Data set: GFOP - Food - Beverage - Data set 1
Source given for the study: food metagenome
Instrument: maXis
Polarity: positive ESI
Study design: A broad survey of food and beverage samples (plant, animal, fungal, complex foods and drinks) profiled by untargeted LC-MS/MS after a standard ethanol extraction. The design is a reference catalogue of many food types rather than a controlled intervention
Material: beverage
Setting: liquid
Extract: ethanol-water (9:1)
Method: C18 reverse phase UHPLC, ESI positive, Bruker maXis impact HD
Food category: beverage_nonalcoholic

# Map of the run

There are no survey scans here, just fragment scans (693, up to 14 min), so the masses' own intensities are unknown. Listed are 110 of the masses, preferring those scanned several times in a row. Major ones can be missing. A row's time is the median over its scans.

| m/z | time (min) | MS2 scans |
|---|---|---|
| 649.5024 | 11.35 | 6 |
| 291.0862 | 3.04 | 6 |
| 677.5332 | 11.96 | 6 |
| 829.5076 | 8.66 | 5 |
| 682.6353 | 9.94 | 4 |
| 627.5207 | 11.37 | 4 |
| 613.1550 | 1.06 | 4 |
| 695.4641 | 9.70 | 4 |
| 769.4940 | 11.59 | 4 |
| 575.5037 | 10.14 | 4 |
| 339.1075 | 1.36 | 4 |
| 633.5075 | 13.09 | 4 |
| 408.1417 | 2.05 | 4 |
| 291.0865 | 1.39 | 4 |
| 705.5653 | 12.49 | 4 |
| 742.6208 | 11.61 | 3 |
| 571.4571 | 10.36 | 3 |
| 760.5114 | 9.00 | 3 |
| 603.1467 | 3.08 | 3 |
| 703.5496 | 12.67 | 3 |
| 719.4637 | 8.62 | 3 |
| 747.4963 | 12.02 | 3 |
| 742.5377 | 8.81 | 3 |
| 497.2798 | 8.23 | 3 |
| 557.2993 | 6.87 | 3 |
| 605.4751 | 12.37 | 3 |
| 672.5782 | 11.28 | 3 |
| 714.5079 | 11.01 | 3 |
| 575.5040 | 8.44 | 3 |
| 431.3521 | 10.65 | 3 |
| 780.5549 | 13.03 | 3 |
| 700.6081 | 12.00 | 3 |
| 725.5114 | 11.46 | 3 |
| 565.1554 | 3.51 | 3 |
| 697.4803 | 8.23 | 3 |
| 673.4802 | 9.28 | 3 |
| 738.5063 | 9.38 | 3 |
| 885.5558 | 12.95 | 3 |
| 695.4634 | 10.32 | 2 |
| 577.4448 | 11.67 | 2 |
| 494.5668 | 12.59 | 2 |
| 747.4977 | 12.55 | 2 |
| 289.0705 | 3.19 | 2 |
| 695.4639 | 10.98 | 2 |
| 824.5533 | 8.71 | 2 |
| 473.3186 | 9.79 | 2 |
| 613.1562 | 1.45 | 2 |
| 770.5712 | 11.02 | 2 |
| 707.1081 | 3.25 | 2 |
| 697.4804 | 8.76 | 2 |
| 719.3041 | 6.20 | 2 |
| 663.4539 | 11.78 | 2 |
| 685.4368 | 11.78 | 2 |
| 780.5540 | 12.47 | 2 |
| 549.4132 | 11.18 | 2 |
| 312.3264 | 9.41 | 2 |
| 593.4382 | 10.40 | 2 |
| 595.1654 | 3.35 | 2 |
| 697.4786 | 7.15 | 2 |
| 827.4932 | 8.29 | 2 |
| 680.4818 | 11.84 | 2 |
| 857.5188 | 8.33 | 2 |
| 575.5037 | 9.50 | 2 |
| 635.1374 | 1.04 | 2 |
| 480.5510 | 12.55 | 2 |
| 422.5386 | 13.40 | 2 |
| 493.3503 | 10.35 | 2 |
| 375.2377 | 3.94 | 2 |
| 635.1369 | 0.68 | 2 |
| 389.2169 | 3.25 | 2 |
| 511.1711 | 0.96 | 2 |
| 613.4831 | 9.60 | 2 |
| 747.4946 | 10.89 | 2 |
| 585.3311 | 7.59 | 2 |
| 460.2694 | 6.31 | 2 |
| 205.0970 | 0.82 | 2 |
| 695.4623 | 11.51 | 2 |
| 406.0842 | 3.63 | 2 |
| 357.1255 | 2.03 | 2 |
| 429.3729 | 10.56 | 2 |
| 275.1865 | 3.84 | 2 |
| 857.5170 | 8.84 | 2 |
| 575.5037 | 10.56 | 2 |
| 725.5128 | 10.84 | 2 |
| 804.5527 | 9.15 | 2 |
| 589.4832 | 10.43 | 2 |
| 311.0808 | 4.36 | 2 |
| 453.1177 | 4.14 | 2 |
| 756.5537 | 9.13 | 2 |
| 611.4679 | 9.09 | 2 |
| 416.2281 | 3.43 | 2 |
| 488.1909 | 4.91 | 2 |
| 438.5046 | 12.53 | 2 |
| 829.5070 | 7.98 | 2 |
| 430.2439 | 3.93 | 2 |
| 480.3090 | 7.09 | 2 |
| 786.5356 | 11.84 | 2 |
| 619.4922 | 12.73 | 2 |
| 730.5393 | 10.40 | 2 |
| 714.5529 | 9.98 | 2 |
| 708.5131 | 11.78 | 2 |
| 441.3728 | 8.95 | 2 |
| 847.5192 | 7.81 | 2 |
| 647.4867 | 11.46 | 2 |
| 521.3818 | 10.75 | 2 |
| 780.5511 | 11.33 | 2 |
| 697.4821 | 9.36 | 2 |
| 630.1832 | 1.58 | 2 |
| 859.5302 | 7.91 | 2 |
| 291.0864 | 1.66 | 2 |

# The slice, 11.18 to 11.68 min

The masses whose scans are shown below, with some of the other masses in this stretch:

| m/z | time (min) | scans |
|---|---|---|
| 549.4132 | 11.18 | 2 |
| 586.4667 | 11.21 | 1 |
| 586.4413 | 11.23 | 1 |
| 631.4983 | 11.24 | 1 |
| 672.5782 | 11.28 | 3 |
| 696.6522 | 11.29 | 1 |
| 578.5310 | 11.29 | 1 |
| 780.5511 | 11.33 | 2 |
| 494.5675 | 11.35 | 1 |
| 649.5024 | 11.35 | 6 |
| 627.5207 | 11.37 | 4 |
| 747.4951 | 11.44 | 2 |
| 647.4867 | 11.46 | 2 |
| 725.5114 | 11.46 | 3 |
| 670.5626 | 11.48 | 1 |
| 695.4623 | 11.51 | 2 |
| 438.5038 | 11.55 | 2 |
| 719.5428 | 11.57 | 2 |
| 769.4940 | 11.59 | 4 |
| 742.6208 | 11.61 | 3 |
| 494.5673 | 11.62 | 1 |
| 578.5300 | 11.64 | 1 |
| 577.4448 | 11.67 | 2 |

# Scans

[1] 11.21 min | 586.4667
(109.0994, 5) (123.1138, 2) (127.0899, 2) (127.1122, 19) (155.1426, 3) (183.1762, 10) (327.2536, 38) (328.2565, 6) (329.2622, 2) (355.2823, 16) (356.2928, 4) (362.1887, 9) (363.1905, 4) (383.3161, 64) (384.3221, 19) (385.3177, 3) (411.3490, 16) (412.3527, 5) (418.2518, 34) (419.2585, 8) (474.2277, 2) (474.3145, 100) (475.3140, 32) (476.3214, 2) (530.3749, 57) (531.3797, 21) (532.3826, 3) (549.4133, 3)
The ion is C33H64NO7+. A better scan would help confirm this. Some main peaks are unassigned, so the spectrum may be mixed.

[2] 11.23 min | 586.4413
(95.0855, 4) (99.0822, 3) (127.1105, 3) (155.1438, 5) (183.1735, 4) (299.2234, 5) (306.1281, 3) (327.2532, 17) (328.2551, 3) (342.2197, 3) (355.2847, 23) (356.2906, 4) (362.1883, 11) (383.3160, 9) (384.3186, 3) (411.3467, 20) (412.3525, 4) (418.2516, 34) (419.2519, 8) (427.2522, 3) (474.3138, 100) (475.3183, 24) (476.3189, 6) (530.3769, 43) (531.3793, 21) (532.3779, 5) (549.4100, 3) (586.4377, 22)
Ion C36H61NO3P+, likely [M+H]+ of C36H60NO3P; structure open. Estimated probability 0.79. Likely class: Benzene and substituted derivatives.
Peaks: 586.4377 C36H61NO3P+ (precursor); 530.3769 C32H53NO3P+ (C4H8 lost); 474.3138 C28H45NO3P+ (C8H16 lost); 418.2516 C24H37NO3P+ (C12H24 lost); 362.1883 C20H29NO3P+
Chance of each structure for C36H60NO3P [M+H]+: CCCCN(CCCC)P(=O)(Oc1ccc(C(C)(C)C)cc1C(C)(C)C)Oc1ccc(C(C)(C)C)cc1C(C)(C)C (in silico) (0.11); CC(C)(C)c1cc(C(C)(C)C)c(OP(N)(=O)Oc2c(C(C)(C)C)cc(C(C)(C)C)cc2C(C)(C)C)c(C(C)(C)C)c1 (in silico) (0.03); none of these (0.86)

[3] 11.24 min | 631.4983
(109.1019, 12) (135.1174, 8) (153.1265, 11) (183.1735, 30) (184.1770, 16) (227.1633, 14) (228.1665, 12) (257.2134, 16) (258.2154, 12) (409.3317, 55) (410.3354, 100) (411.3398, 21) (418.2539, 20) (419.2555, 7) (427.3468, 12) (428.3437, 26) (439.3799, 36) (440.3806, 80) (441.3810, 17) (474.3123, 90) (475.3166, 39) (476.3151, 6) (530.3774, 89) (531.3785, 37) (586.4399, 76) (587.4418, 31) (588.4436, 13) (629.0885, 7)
Losses from the precursor: C2H7N to 586.4399. Formula: undetermined. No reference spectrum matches.

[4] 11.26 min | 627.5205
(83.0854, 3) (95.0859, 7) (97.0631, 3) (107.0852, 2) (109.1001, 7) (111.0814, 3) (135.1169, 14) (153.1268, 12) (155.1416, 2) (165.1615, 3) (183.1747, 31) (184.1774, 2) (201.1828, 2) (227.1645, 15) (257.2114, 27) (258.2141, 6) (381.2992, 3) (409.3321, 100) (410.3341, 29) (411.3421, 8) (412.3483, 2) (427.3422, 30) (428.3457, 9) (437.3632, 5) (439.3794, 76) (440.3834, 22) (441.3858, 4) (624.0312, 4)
Tentative composition C37H71O7+.
Peaks: 439.3794 C27H51O4+ (C10H20O3 lost); 437.3632 C27H49O4+ (C10H22O3 lost); 427.3422 C25H47O5+; 409.3321 C25H45O4+; 257.2114 C15H29O3+; 227.1645 C13H23O3+; 183.1747 C12H23O+; 153.1268 C10H17O+; 135.1169 C10H15+; 109.1001 C8H13+; 95.0859 C7H11+

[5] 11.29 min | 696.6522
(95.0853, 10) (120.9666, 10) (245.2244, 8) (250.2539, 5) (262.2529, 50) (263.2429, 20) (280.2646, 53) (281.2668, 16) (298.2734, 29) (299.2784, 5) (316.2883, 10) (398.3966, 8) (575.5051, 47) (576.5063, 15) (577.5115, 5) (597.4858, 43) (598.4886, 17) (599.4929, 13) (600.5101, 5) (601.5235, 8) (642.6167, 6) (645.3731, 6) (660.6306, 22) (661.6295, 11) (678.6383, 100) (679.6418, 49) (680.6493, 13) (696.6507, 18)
Ion C43H86NO5+, likely [M+H]+ of C43H85NO5; structure open.

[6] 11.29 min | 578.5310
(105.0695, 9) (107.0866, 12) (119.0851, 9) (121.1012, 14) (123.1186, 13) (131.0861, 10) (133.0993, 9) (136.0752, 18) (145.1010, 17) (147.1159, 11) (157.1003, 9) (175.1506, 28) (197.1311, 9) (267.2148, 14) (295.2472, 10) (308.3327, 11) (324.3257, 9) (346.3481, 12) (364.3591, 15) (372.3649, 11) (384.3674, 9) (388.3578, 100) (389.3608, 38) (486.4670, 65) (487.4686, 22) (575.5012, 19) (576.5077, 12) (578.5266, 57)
Small ions: 157.1003 C12H13+, 147.1159 C11H15+, 145.1010 C11H13+, 131.0861 C10H11+, 121.1012 C9H13+, 119.0851 C9H11+, 105.0695 C8H9+. Formula: undetermined. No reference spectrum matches.

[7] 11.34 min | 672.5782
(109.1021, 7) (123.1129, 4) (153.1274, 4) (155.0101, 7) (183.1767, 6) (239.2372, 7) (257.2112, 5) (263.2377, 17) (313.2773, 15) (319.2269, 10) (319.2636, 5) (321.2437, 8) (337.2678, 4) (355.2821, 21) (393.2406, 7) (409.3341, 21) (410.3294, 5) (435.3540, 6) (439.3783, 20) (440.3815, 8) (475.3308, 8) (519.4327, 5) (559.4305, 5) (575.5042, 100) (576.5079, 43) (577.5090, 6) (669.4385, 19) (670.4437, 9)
Formula candidates: C39H78NO7+, score 0.53. If C39H78NO7+: assigned ions: 575.5042 C37H67O4+, 439.3783 C27H51O4+, 355.2821 C21H39O4+, 319.2636 C21H35O2+, 319.2269 C20H31O3+, 263.2377 C18H31O+, 257.2112 C15H29O3+, 239.2372 C16H31O+, 153.1274 C10H17O+. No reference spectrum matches.

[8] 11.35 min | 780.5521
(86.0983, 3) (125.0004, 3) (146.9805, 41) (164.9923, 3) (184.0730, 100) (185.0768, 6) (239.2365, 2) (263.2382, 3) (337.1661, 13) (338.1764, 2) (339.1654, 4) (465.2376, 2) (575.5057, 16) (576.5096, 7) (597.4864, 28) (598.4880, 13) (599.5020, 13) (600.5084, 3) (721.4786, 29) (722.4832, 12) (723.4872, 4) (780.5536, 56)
Tentative composition C42H80NNaO8P+. Estimated probability 0.62. Likely class: Glycerophospholipids.
Peaks: 780.5536 C42H80NNaO8P+ (precursor); 721.4786 C39H71NaO8P+ (C3H9N lost); 575.5057 C40H65NO+•; 146.9805 C2H5NaO4P+

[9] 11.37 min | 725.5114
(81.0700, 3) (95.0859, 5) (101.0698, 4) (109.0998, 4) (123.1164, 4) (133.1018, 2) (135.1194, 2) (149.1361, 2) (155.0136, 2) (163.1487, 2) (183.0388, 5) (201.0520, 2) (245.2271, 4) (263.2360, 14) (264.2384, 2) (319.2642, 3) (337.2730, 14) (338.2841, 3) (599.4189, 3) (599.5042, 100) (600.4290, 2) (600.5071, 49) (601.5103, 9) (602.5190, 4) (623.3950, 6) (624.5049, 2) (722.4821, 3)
Ion C41H74O8P+, likely [M+H]+ of C41H73O8P; structure open. Estimated probability 0.96.
Peaks: 599.5042 C39H67O4+ (C2H7O4P lost); 337.2730 C21H37O3+; 263.2360 C18H31O+; 245.2271 C18H29+; 123.1164 C9H15+; 95.0859 C7H11+

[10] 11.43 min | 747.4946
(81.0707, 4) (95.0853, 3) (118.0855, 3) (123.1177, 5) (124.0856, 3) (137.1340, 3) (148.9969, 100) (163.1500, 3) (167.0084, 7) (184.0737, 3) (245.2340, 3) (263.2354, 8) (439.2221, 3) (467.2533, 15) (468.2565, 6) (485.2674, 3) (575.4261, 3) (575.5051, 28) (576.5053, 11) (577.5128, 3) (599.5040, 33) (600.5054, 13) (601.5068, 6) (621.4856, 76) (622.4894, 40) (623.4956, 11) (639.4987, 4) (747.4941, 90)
Appears at about the same time as scan 9, and the two masses fit one molecule, C41H73O8P, as [M+H]+ there and [M+Na]+ here. Tentatively CCCCCC=CCC=CCCCCCCCC(=O)OCC(COP(=O)(O)OCC)OC(=O)CCCCCCCC=CCC=CCCCCC or a related isomer (C41H73O8P, [M+Na]+). Estimated probability 0.51. Likely class: Glycerophospholipids.
Peaks: 747.4941 C41H73NaO8P+ (precursor); 639.4987 C41H67O5+; 599.5040 C39H67O4+ (C2H6NaO4P lost); 575.5051 C37H67O4+ (C4H6NaO4P lost); 167.0084 C2H9NaO5P+; 148.9969 C2H7NaO4P+

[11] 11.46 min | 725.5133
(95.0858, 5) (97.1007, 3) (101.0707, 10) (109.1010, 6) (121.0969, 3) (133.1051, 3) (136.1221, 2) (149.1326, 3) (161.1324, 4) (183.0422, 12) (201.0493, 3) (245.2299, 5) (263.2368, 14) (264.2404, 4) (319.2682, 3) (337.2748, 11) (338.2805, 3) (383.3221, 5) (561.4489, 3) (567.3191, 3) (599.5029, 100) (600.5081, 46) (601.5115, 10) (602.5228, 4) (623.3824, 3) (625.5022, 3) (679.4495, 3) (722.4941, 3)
Appears at about the same time as scan 10, and together they fit one molecule, C41H73O8P, as [M+Na]+ there and [M+H]+ here. So this ion is probably C41H74O8P+.
Peaks: 599.5029 C39H67O4+ (C2H7O4P lost); 263.2368 C18H31O+; 183.0422 C5H12O5P+; 109.1010 C8H13+; 95.0858 C7H11+

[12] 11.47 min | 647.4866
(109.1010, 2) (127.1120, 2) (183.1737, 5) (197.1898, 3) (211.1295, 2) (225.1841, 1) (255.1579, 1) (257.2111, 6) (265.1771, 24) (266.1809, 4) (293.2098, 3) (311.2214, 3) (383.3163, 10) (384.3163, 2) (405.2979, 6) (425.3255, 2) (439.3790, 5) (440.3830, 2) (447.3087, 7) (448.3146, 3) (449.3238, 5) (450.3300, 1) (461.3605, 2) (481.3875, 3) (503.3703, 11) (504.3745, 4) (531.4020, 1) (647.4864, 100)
Tentative composition C37H68NaO7+.
Peaks: 647.4864 C37H68NaO7+ (precursor); 531.4020 C31H56NaO5+ (C6H12O2 lost); 503.3703 C29H52NaO5+ (C8H16O2 lost); 447.3087 C25H44NaO5+; 439.3790 C27H51O4+; 425.3255 C25H45O5+; 383.3163 C23H43O4+; 311.2214 C18H31O4+; 293.2098 C18H29O3+; 265.1771 C14H26NaO3+; 257.2111 C15H29O3+; 255.1579 C14H23O4+; 225.1841 C14H25O2+; 211.1295 C10H20NaO3+; 197.1898 C13H25O+; 183.1737 C12H23O+; 127.1120 C8H15O+; 109.1010 C8H13+

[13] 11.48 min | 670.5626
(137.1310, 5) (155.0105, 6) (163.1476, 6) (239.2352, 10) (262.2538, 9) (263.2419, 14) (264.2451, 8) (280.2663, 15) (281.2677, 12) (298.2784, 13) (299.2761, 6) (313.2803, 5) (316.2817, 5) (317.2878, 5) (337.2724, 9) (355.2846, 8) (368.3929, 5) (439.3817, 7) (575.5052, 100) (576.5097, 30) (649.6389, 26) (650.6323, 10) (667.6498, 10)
Tentative composition C39H76NO7+.

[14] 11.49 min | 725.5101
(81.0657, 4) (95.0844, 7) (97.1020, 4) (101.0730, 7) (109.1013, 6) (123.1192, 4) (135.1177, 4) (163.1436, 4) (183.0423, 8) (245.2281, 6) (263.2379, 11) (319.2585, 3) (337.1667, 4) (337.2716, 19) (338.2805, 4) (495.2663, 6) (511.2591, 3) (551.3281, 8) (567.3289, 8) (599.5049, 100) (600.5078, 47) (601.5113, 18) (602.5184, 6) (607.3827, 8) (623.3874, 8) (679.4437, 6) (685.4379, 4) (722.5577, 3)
Elutes with scan 10, and together they fit one molecule, C41H73O8P, as [M+Na]+ there and [M+H]+ here. Without that clue: The ion is C39H75NaO8P+. A better scan would help confirm this.

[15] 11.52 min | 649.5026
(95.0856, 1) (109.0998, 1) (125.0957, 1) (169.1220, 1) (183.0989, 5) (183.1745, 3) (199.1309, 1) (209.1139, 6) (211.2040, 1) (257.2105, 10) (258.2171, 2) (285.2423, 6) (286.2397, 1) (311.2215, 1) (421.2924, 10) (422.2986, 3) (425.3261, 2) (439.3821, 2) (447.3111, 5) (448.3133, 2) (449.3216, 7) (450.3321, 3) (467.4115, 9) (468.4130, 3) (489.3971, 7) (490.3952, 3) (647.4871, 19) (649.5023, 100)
Small ions: 169.1220 C10H17O2+, 95.0856 C7H11+. Formula: undetermined. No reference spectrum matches.

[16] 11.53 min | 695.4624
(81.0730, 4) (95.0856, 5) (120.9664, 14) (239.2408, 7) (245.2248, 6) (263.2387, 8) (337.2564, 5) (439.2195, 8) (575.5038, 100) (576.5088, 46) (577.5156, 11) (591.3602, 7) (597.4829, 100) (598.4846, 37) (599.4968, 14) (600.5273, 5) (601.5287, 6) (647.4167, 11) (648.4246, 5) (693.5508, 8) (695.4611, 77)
Losses from the precursor: H3PO4 to 597.4829. Small ions: 95.0856 C7H11+. Formula: undetermined. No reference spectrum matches.

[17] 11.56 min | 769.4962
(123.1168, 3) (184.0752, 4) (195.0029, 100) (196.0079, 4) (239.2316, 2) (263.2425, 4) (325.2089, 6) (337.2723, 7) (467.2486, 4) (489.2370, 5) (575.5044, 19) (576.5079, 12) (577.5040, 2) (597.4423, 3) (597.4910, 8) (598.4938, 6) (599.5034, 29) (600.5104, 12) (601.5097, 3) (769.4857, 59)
Tentative composition C40H75NaO10P+. Estimated probability 0.60. Likely class: Glycerophospholipids.
Peaks: 599.5034 C39H67O4+; 575.5044 C37H67O4+ (C3H8NaO6P lost); 195.0029 C3H9NaO6P+

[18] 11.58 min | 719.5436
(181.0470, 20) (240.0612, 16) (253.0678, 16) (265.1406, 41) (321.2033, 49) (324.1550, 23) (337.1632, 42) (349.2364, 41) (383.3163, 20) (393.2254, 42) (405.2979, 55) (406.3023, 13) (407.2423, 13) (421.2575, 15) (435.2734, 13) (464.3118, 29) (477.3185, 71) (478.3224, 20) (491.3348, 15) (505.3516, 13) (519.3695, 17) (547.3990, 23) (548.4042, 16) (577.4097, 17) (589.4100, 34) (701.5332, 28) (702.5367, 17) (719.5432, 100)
Losses from the precursor: H2O to 701.5332. Formula: undetermined. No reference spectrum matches.

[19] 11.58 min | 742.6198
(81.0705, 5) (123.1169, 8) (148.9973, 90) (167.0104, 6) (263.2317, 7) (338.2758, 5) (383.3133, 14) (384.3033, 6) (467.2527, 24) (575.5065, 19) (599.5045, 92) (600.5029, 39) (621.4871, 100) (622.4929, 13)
Small ions: 123.1169 C9H15+, 81.0705 C6H9+. Formula: undetermined. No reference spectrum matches.

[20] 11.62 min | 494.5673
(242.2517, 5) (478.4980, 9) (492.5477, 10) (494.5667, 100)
Tentative composition C34H72N+.

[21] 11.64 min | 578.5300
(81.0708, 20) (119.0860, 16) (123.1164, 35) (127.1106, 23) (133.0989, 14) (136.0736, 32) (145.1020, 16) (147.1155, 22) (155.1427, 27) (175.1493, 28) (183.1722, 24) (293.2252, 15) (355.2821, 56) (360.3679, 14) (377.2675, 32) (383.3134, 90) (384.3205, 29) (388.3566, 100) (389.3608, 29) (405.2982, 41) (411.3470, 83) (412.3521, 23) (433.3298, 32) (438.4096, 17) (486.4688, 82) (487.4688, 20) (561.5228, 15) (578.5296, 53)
Small ions: 155.1427 C10H19O+, 123.1164 C9H15+, 119.0860 C9H11+. Formula: undetermined. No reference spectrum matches.

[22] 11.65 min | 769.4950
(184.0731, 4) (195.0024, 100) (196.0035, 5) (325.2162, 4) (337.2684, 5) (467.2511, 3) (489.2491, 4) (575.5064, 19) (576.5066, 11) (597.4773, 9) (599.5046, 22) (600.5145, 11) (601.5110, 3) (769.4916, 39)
Tentative composition C40H75NaO10P+.
Peaks: 769.4916 C40H75NaO10P+ (precursor); 599.5046 C39H67O4+; 325.2162 C22H29O2+; 195.0024 C3H9NaO6P+

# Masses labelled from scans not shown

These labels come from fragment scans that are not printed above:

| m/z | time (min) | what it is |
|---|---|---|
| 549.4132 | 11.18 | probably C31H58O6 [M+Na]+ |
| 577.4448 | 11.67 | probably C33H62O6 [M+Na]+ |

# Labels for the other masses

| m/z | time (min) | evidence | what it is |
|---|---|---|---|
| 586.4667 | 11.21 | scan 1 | probably C33H64NO7+ (the spectrum may be mixed) |
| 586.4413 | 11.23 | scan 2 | probably C36H60NO3P [M+H]+ |
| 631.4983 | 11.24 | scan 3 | no label |
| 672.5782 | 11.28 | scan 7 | no label |
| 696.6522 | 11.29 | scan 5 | probably C43H85NO5 [M+H]+ |
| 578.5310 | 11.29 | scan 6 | no label |
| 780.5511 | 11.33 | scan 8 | tentatively C42H80NNaO8P+ |
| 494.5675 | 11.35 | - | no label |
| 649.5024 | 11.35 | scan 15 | no label |
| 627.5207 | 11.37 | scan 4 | tentatively C37H71O7+ |
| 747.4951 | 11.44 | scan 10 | tentatively CCCCCC=CCC=CCCCCCCCC(=O)OCC(COP(=O)(O)OCC)OC(=O)CCCCCCCC=CCC=CCCCCC or an isomer, C41H73O8P [M+Na]+ |
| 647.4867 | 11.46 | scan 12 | tentatively C37H68NaO7+ |
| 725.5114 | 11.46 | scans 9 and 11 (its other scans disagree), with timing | probably [M+H]+ of the molecule that gives 747.4951 (C41H73O8P) |
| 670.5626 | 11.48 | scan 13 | tentatively C39H76NO7+ |
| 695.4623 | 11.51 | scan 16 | no label |
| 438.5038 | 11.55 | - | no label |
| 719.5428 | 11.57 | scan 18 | no label |
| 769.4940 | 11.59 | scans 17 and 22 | tentatively C40H75NaO10P+ |
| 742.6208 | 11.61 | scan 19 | no label |
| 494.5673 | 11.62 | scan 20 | tentatively C34H72N+ |
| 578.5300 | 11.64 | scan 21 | no label |

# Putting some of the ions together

- At 11.44 min, 2 masses probably come from one molecule, tentatively CCCCCC=CCC=CCCCCCCCC(=O)OCC(COP(=O)(O)OCC)OC(=O)CCCCCCCC=CCC=CCCCCC or an isomer (C41H73O8P): 747.4951 [M+Na]+ and 725.5114 [M+H]+.